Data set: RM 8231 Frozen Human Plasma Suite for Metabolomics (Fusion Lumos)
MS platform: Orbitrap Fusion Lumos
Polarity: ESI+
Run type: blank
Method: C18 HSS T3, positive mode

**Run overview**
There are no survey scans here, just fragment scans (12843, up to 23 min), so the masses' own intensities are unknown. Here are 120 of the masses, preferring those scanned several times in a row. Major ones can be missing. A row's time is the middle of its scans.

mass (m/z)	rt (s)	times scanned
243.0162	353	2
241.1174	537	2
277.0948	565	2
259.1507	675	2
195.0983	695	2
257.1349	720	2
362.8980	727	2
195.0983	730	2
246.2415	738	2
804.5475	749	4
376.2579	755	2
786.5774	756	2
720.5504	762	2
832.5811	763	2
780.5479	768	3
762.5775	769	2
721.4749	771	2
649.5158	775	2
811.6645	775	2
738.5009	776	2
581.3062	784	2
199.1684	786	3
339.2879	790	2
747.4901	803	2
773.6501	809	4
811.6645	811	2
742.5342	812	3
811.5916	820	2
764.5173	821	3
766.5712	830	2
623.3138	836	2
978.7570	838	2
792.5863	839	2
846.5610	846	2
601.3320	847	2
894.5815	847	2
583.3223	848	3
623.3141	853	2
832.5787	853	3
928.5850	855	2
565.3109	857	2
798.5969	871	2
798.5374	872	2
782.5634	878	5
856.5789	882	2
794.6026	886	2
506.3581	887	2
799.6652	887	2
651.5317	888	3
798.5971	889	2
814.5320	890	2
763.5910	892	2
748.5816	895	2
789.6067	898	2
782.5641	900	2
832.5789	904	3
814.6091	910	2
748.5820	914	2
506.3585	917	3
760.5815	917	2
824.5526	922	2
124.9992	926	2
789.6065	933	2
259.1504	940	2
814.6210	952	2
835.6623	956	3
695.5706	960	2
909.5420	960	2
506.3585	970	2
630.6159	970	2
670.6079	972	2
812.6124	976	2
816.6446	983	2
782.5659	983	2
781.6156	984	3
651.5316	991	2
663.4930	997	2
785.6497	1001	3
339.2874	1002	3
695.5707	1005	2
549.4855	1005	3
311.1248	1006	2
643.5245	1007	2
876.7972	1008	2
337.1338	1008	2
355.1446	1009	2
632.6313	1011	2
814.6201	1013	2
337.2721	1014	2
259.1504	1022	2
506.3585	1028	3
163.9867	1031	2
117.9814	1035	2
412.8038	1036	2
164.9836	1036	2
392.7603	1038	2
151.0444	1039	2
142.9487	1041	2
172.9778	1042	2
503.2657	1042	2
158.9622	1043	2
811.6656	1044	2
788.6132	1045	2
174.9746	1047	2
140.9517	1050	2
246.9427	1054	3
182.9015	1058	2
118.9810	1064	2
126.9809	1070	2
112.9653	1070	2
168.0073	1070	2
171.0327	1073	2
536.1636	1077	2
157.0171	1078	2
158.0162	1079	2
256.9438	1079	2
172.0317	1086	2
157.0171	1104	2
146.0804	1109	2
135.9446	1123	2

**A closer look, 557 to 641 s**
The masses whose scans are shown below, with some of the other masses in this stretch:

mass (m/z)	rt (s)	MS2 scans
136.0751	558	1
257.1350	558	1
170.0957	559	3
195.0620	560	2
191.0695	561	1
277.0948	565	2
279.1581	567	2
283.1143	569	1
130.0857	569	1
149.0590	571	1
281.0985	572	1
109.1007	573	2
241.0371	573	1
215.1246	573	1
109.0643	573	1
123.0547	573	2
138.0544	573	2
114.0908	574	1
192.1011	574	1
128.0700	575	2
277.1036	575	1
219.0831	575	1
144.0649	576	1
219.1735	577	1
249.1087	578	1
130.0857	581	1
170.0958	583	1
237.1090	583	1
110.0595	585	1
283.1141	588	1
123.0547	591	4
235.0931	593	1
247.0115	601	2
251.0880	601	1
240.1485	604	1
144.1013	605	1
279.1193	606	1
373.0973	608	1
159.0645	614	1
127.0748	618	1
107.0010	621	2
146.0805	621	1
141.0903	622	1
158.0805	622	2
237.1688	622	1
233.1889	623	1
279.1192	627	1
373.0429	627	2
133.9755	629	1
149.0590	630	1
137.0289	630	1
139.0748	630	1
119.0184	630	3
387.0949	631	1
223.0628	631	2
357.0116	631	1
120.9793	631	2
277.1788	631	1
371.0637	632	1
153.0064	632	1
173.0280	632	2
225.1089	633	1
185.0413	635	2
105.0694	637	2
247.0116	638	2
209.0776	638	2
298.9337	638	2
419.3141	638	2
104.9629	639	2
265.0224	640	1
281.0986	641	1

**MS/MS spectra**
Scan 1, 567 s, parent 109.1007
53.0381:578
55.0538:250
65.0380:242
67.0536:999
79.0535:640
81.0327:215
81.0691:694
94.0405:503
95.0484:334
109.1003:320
Composition C8H13+; not identified further. Confidence 0.99.
Peak formulas, by exact mass: m/z 53.0381 C4H5+; m/z 55.0538 C4H7+; m/z 65.0380 C5H5+; m/z 67.0536 C5H7+; m/z 79.0535 C6H7+; m/z 81.0691 C6H9+; m/z 109.1003 C8H13+ precursor

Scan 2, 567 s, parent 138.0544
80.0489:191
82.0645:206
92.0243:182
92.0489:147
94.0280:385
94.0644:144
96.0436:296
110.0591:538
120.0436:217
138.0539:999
Composition C7H8NO2+; not identified further. Confidence 0.99.
Peak formulas, by exact mass: m/z 80.0489 C5H6N+; m/z 82.0645 C5H8N+; m/z 92.0243 C6H4O+•; m/z 92.0489 C6H6N+; m/z 94.0280 C5H4NO+; m/z 94.0644 C6H8N+; m/z 96.0436 C5H6NO+; m/z 110.0591 C6H8NO+; m/z 120.0436 C7H6NO+; m/z 138.0539 C7H8NO2+ precursor

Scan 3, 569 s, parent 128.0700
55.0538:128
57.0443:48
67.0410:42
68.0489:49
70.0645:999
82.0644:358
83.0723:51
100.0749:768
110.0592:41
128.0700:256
Composition C6H10NO2+; not identified further. Confidence 0.99.
Peak formulas, by exact mass: m/z 55.0538 C4H7+; m/z 68.0489 C4H6N+; m/z 70.0645 C4H8N+; m/z 82.0644 C5H8N+; m/z 100.0749 C5H10NO+; m/z 110.0592 C6H8NO+; m/z 128.0700 C6H10NO2+ precursor

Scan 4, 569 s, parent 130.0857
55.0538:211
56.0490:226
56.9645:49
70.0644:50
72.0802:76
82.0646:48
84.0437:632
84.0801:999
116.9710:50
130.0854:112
Composition C6H12NO2+; not identified further. Confidence 1.00.
Peak formulas, by exact mass: m/z 55.0538 C4H7+; m/z 56.0490 C3H6N+; m/z 70.0644 C4H8N+; m/z 72.0802 C4H10N+; m/z 82.0646 C5H8N+; m/z 84.0437 C4H6NO+; m/z 84.0801 C5H10N+; m/z 130.0854 C6H12NO2+ precursor

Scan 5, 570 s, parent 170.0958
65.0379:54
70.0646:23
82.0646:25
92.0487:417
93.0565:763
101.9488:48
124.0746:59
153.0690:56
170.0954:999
Composition C12H12N+; not identified further. Confidence 1.00. Likely class: Benzene and substituted derivatives.
Peak formulas, by exact mass: m/z 65.0379 C5H5+; m/z 92.0487 C6H6N+; m/z 93.0565 C6H7N+•; m/z 153.0690 C12H9+; m/z 170.0954 C12H12N+ precursor

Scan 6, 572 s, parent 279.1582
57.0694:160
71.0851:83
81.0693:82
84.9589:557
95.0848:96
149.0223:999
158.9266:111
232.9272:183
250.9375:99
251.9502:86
C16H23O4+; most likely C16H22O4 as [M+H]+. No structure assigned. Confidence 0.90. Likely class: Benzene and substituted derivatives.
Peak formulas, by exact mass: m/z 57.0694 C4H9+; m/z 71.0851 C5H11+; m/z 81.0693 C6H9+; m/z 95.0848 C7H11+; m/z 149.0223 C8H5O3+
Chance of each structure for C16H22O4 [M+H]+: Octyl hydrogen phthalate, CCCCCCCCOC(=O)c1ccccc1C(=O)O 0.10; Dibutyl phthalate, CCCCOC(=O)c1ccccc1C(=O)OCCCC 0.08; Diisobutyl phthalate, CC(C)COC(=O)c1ccccc1C(=O)OCC(C)C 0.08; Butyl isobutyl phthalate, CCCCOC(=O)c1ccccc1C(=O)OCC(C)C 0.04; other 0.70

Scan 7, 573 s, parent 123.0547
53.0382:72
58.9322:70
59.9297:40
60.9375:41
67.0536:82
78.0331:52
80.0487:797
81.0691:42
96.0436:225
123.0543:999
Level 3: C6H6N2O | [M+H]+ | Nicotinamide or isomer | NC(=O)c1cccnc1 Alternative with the same formula: Isonicotinamide (NC(=O)c1ccncc1). Belongs to Organoheterocyclic compounds > Pyridines and derivatives.
Peak formulas, by exact mass: m/z 53.0382 C4H5+; m/z 78.0331 C5H4N+; m/z 80.0487 C5H6N+; m/z 96.0436 C5H6NO+; m/z 123.0543 C6H7N2O+ precursor

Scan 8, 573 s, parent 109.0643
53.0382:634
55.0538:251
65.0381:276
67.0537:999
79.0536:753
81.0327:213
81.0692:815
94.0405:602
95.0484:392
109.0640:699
C7H9O+; most likely C7H8O as [M+H]+. No structure assigned. Confidence 0.96.
Peak formulas, by exact mass: m/z 53.0382 C4H5+; m/z 55.0538 C4H7+; m/z 65.0381 C5H5+; m/z 67.0537 C5H7+; m/z 79.0536 C6H7+; m/z 81.0327 C5H5O+; m/z 81.0692 C6H9+; m/z 94.0405 C6H6O+•; m/z 95.0484 C6H7O+; m/z 109.0640 C7H9O+ precursor

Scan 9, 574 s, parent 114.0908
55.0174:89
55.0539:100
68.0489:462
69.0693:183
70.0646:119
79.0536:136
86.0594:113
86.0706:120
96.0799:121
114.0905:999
Composition C6H12NO+; not identified further. Confidence 1.00.
Peak formulas, by exact mass: m/z 55.0174 C3H3O+; m/z 55.0539 C4H7+; m/z 68.0489 C4H6N+; m/z 69.0693 C5H9+; m/z 70.0646 C4H8N+; m/z 79.0536 C6H7+; m/z 86.0594 C4H8NO+; m/z 96.0799 C6H10N+; m/z 114.0905 C6H12NO+ precursor

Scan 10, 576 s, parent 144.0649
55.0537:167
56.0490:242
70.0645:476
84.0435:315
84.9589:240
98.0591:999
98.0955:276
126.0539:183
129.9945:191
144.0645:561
Composition C6H10NO3+; not identified further. Confidence 0.95.
Peak formulas, by exact mass: m/z 55.0537 C4H7+; m/z 56.0490 C3H6N+; m/z 70.0645 C4H8N+; m/z 84.0435 C4H6NO+; m/z 98.0591 C5H8NO+; m/z 126.0539 C6H8NO2+; m/z 144.0645 C6H10NO3+ precursor

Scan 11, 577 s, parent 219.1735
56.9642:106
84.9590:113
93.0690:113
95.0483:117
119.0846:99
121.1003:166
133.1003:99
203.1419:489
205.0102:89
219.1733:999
Composition C15H23O+; not identified further. Confidence 1.00.
Peak formulas, by exact mass: m/z 93.0690 C7H9+; m/z 95.0483 C6H7O+; m/z 119.0846 C9H11+; m/z 121.1003 C9H13+; m/z 133.1003 C10H13+; m/z 203.1419 C14H19O+; m/z 219.1733 C15H23O+ precursor
Chance of each structure for C15H24O2 [M+H-H2O]+: 3,5-Di-tert-butyl-4-hydroxybenzyl alcohol, CC(C)(C)c1cc(CO)cc(C(C)(C)C)c1O 0.28; other 0.72

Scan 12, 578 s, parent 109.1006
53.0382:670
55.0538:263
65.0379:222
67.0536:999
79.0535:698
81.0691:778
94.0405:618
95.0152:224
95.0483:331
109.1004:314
Composition C8H13+; not identified further. Confidence 0.99.
Peak formulas, by exact mass: m/z 53.0382 C4H5+; m/z 55.0538 C4H7+; m/z 65.0379 C5H5+; m/z 67.0536 C5H7+; m/z 79.0535 C6H7+; m/z 81.0691 C6H9+; m/z 109.1004 C8H13+ precursor

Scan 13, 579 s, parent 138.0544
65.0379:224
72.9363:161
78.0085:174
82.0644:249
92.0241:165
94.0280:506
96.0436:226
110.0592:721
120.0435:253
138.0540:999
Composition C7H8NO2+; not identified further. Confidence 0.99.
Peak formulas, by exact mass: m/z 65.0379 C5H5+; m/z 82.0644 C5H8N+; m/z 92.0241 C6H4O+•; m/z 94.0280 C5H4NO+; m/z 96.0436 C5H6NO+; m/z 110.0592 C6H8NO+; m/z 120.0435 C7H6NO+; m/z 138.0540 C7H8NO2+ precursor

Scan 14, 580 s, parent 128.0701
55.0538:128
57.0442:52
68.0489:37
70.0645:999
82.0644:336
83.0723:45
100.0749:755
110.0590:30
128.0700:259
Composition C6H10NO2+; not identified further. Confidence 0.99.
Peak formulas, by exact mass: m/z 55.0538 C4H7+; m/z 70.0645 C4H8N+; m/z 82.0644 C5H8N+; m/z 100.0749 C5H10NO+; m/z 128.0700 C6H10NO2+ precursor

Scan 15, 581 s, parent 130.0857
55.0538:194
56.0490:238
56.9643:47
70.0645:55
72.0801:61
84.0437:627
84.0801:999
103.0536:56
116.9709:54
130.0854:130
Composition C6H12NO2+; not identified further. Confidence 1.00.
Peak formulas, by exact mass: m/z 55.0538 C4H7+; m/z 56.0490 C3H6N+; m/z 70.0645 C4H8N+; m/z 72.0801 C4H10N+; m/z 84.0437 C4H6NO+; m/z 84.0801 C5H10N+; m/z 130.0854 C6H12NO2+ precursor

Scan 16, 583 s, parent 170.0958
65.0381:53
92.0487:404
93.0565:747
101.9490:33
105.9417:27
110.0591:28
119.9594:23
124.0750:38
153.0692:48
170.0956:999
Composition C12H12N+; not identified further. Confidence 1.00. Likely class: Benzene and substituted derivatives.
Peak formulas, by exact mass: m/z 65.0381 C5H5+; m/z 92.0487 C6H6N+; m/z 93.0565 C6H7N+•; m/z 153.0692 C12H9+; m/z 170.0956 C12H12N+ precursor

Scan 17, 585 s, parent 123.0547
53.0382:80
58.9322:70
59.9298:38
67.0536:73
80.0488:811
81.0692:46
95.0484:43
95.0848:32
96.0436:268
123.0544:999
Level 3: C6H6N2O | [M+H]+ | Nicotinamide or isomer | NC(=O)c1cccnc1 Ambiguous: Isonicotinamide (NC(=O)c1ccncc1) fits too. Class: Organoheterocyclic compounds > Pyridines and derivatives.
Peak formulas, by exact mass: m/z 53.0382 C4H5+; m/z 80.0488 C5H6N+; m/z 96.0436 C5H6NO+; m/z 123.0544 C6H7N2O+ precursor

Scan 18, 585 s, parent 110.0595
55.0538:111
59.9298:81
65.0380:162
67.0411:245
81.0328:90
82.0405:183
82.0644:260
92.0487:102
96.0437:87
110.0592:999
Composition C6H8NO+; not identified further. Confidence 1.00.
Peak formulas, by exact mass: m/z 55.0538 C4H7+; m/z 65.0380 C5H5+; m/z 81.0328 C5H5O+; m/z 82.0644 C5H8N+; m/z 92.0487 C6H6N+; m/z 96.0437 C5H6NO+; m/z 110.0592 C6H8NO+ precursor

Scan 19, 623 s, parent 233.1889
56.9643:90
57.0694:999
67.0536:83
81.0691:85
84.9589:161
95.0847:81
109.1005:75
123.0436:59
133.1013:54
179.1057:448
Composition C16H25O+; not identified further. Confidence 0.99.
Peak formulas, by exact mass: m/z 57.0694 C4H9+; m/z 67.0536 C5H7+; m/z 81.0691 C6H9+; m/z 95.0847 C7H11+; m/z 109.1005 C8H13+

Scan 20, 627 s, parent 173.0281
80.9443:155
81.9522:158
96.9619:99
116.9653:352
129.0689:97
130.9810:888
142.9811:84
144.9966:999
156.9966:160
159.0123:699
Reads as inorganic or metal-containing ion. A better scan would help confirm this. Confidence 0.78.

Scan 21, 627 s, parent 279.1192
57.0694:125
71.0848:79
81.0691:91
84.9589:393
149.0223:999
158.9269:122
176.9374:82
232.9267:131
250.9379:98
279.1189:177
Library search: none. No formula scored well. Fragments with one fitting formula: 81.0691 C6H9+, 71.0848 C5H11+, 57.0694 C4H9+.

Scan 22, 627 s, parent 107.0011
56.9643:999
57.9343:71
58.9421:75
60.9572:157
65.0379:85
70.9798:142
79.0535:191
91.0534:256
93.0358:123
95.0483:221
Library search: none. No formula scored well. Neutral losses: 2 H2O to 70.9798.

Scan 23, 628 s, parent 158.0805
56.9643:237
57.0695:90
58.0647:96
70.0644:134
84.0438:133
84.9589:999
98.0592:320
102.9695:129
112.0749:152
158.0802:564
Composition C7H12NO3+; not identified further.

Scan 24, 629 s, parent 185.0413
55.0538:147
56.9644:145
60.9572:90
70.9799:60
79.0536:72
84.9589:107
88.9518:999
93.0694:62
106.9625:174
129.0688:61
Tentative composition C6H10NaO5+. The call may need more than this one scan. Much of the strong signal is not assigned to this ion.

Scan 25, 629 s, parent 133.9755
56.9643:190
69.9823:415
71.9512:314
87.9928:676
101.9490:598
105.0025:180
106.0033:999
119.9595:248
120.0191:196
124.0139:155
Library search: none. No formula scored well. Neutral losses: CH4O to 101.9490.

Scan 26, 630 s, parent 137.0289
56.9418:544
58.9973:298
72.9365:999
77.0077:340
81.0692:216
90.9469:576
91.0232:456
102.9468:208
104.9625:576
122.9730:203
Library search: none. No formula scored well. Neutral losses: CH2O2 to 91.0232, C2H4O2 to 77.0077.

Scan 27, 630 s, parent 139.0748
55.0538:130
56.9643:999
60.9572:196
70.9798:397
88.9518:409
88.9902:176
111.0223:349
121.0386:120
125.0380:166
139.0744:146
Tentative composition C8H11O2+. The call may need more than this one scan. Much of the strong signal is not assigned to this ion.

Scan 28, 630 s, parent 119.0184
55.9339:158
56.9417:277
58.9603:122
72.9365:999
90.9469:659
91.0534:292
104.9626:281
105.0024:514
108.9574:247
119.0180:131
Reads as inorganic or metal-containing ion. A better scan would help confirm this. Confidence 0.78.

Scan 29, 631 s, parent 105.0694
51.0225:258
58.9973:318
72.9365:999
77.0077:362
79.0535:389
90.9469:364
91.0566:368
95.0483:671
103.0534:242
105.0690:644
Tentative composition C8H9+. Much of the strong signal is not assigned to this ion.

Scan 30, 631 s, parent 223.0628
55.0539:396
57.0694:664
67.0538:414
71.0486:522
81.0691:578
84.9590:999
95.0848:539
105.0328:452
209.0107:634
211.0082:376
Reads as calcium adduct ion (CaC10H15O3+). A better scan would help confirm this. Confidence 0.69.

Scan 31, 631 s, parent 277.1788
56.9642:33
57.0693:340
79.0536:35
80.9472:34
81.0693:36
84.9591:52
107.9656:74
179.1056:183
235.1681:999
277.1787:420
[M+H]+ of C17H24O3; a weak lead is (2,6-ditert-butyl-4-formylphenyl) acetate, CC(=O)Oc1c(C(C)(C)C)cc(C=O)cc1C(C)(C)C or something close to it. Confidence 0.50.
Peak formulas, by exact mass: m/z 57.0693 C4H9+; m/z 179.1056 C11H15O2+; m/z 235.1681 C15H23O2+; m/z 277.1787 C17H25O3+ precursor
Chance of each structure for C17H24O3 [M+H]+: (2,6-ditert-butyl-4-formylphenyl) acetate, CC(=O)Oc1c(C(C)(C)C)cc(C=O)cc1C(C)(C)C 0.29; (2,4-ditert-butyl-6-formylphenyl) acetate, CC(=O)Oc1c(C=O)cc(C(C)(C)C)cc1C(C)(C)C 0.05; (3,6-ditert-butyl-2-formylphenyl) acetate, CC(=O)Oc1c(C(C)(C)C)ccc(C(C)(C)C)c1C=O 0.03; CC(=O)OC=C1C=C(C(C)(C)C)C(=O)C(C(C)(C)C)=C1 0.03; other 0.60

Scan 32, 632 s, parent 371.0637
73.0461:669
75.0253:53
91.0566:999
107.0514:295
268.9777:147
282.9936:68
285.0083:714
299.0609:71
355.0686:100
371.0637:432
Reads as siloxane background ion. Confidence 0.95.

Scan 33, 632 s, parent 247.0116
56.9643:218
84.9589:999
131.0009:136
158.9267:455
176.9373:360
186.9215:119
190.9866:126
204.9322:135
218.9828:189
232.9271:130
Reads as calcium adduct ion (CaC7H11O7+). Confidence 0.58.

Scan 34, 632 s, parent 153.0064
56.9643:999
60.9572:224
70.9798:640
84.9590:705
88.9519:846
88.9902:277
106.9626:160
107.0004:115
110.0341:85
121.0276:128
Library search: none. No formula scored well. Neutral losses: CH2O2 to 107.0004, CH2O2 + H2O to 88.9902.

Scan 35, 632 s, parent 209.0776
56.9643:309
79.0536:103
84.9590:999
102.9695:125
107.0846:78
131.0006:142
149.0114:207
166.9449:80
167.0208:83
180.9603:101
Tentative composition C9H14NaO4+. Another ion of the same compound would help confirm this. Much of the strong signal is not assigned to this ion.

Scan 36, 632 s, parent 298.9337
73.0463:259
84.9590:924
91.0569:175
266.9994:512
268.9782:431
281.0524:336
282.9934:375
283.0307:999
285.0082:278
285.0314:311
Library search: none. No formula scored well.

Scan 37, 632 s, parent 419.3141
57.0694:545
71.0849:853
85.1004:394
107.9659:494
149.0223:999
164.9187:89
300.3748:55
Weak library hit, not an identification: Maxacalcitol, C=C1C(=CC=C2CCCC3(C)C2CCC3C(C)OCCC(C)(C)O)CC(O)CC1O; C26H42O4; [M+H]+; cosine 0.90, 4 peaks. Formula candidates: C26H43O4+, score 0.73. The first would be C26H42O4 as [M+H]+. Assuming C26H43O4+: assigned ions: 149.0223 C8H5O3+, 85.1004 C6H13+, 71.0849 C5H11+, 57.0694 C4H9+.

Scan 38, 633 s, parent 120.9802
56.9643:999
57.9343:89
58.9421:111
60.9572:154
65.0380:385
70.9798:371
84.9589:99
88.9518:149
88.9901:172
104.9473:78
Reads as inorganic or metal-containing ion. Confidence 0.80.

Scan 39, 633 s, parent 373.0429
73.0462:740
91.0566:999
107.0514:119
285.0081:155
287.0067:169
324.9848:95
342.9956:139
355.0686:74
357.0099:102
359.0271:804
Reads as siloxane background ion. Confidence 0.95.

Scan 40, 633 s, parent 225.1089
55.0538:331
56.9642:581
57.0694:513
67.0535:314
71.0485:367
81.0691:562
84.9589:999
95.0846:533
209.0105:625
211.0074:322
Tentative composition C10H18NaO4+. Confidence 0.54.
Peak formulas, by exact mass: m/z 55.0538 C4H7+; m/z 57.0694 C4H9+; m/z 67.0535 C5H7+; m/z 71.0485 C4H7O+; m/z 81.0691 C6H9+; m/z 95.0846 C7H11+

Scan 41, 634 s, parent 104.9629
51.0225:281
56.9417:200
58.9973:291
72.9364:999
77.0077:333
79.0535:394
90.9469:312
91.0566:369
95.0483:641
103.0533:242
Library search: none. No formula scored well. Neutral losses: CH4O to 72.9364.

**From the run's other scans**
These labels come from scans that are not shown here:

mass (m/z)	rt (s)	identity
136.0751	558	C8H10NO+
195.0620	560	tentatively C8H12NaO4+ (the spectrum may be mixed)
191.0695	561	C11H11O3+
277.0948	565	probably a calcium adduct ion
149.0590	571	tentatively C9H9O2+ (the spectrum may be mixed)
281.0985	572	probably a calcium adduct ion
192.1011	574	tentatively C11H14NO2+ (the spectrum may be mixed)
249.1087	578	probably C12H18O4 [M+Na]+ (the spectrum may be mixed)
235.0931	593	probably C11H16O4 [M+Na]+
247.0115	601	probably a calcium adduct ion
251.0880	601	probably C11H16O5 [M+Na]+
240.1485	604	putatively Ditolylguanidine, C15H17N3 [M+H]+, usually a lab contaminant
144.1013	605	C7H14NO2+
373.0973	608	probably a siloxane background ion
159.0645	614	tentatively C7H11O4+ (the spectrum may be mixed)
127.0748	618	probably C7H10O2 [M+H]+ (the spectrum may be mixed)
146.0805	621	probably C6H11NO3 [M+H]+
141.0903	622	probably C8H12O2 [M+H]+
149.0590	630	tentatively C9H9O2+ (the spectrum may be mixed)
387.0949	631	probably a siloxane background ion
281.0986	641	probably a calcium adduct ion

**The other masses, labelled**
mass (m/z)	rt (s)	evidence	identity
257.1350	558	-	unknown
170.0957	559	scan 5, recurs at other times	C12H12N+ (perhaps background, or a peak's tail)
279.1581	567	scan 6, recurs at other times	probably C16H22O4 [M+H]+ (perhaps background, or a peak's tail)
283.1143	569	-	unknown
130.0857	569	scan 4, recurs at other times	C6H12NO2+ (perhaps background, or a peak's tail)
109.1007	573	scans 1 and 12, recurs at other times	C8H13+ (perhaps background, or a peak's tail)
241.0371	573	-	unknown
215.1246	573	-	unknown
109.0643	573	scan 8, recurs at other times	probably C7H8O [M+H]+ (perhaps background, or a peak's tail)
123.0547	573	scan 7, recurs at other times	tentatively Nicotinamide or an isomer, C6H6N2O [M+H]+ (perhaps background, or a peak's tail)
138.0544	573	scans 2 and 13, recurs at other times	C7H8NO2+ (perhaps background, or a peak's tail)
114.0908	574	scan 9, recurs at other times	C6H12NO+ (perhaps background, or a peak's tail)
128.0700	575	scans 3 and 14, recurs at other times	C6H10NO2+ (perhaps background, or a peak's tail)
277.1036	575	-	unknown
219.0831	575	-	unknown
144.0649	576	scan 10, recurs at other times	C6H10NO3+ (perhaps background, or a peak's tail)
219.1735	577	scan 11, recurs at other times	C15H23O+ (perhaps background, or a peak's tail)
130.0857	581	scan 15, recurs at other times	C6H12NO2+ (perhaps background, or a peak's tail)
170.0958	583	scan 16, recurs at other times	C12H12N+ (perhaps background, or a peak's tail)
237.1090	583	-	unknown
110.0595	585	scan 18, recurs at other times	C6H8NO+ (perhaps background, or a peak's tail)
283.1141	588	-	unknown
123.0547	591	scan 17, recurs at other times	tentatively Nicotinamide or an isomer, C6H6N2O [M+H]+ (perhaps background, or a peak's tail)
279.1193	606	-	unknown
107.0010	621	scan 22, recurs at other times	unknown (perhaps background, or a peak's tail)
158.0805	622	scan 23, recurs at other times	probably C7H12NO3+ (perhaps background, or a peak's tail)
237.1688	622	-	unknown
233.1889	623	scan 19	C16H25O+
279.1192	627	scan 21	unknown
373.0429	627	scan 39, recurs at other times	probably a siloxane background ion (perhaps background, or a peak's tail)
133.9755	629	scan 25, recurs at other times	unknown (perhaps background, or a peak's tail)
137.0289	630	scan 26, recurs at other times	unknown (perhaps background, or a peak's tail)
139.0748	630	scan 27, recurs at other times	tentatively C8H11O2+ (the spectrum may be mixed) (perhaps background, or a peak's tail)
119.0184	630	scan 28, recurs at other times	probably an inorganic or metal-containing ion (perhaps background, or a peak's tail)
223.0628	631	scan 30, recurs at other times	probably a calcium adduct ion (perhaps background, or a peak's tail)
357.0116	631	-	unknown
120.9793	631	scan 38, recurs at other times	probably an inorganic or metal-containing ion (perhaps background, or a peak's tail)
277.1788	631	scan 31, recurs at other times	tentatively (2,6-ditert-butyl-4-formylphenyl) acetate or an isomer, C17H24O3 [M+H]+, usually a lab contaminant (perhaps background, or a peak's tail)
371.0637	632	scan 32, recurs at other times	probably a siloxane background ion (perhaps background, or a peak's tail)
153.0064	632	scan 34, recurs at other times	unknown (perhaps background, or a peak's tail)
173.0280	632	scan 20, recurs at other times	probably an inorganic or metal-containing ion (perhaps background, or a peak's tail)
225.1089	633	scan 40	tentatively C10H18NaO4+
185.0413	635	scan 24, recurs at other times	tentatively C6H10NaO5+ (the spectrum may be mixed) (perhaps background, or a peak's tail)
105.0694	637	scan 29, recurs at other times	tentatively C8H9+ (the spectrum may be mixed) (perhaps background, or a peak's tail)
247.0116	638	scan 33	probably a calcium adduct ion
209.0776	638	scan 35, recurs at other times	tentatively C9H14NaO4+ (the spectrum may be mixed) (perhaps background, or a peak's tail)
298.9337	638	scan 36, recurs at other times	unknown (perhaps background, or a peak's tail)
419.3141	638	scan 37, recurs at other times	unknown (perhaps background, or a peak's tail)
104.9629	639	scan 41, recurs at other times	unknown (perhaps background, or a peak's tail)
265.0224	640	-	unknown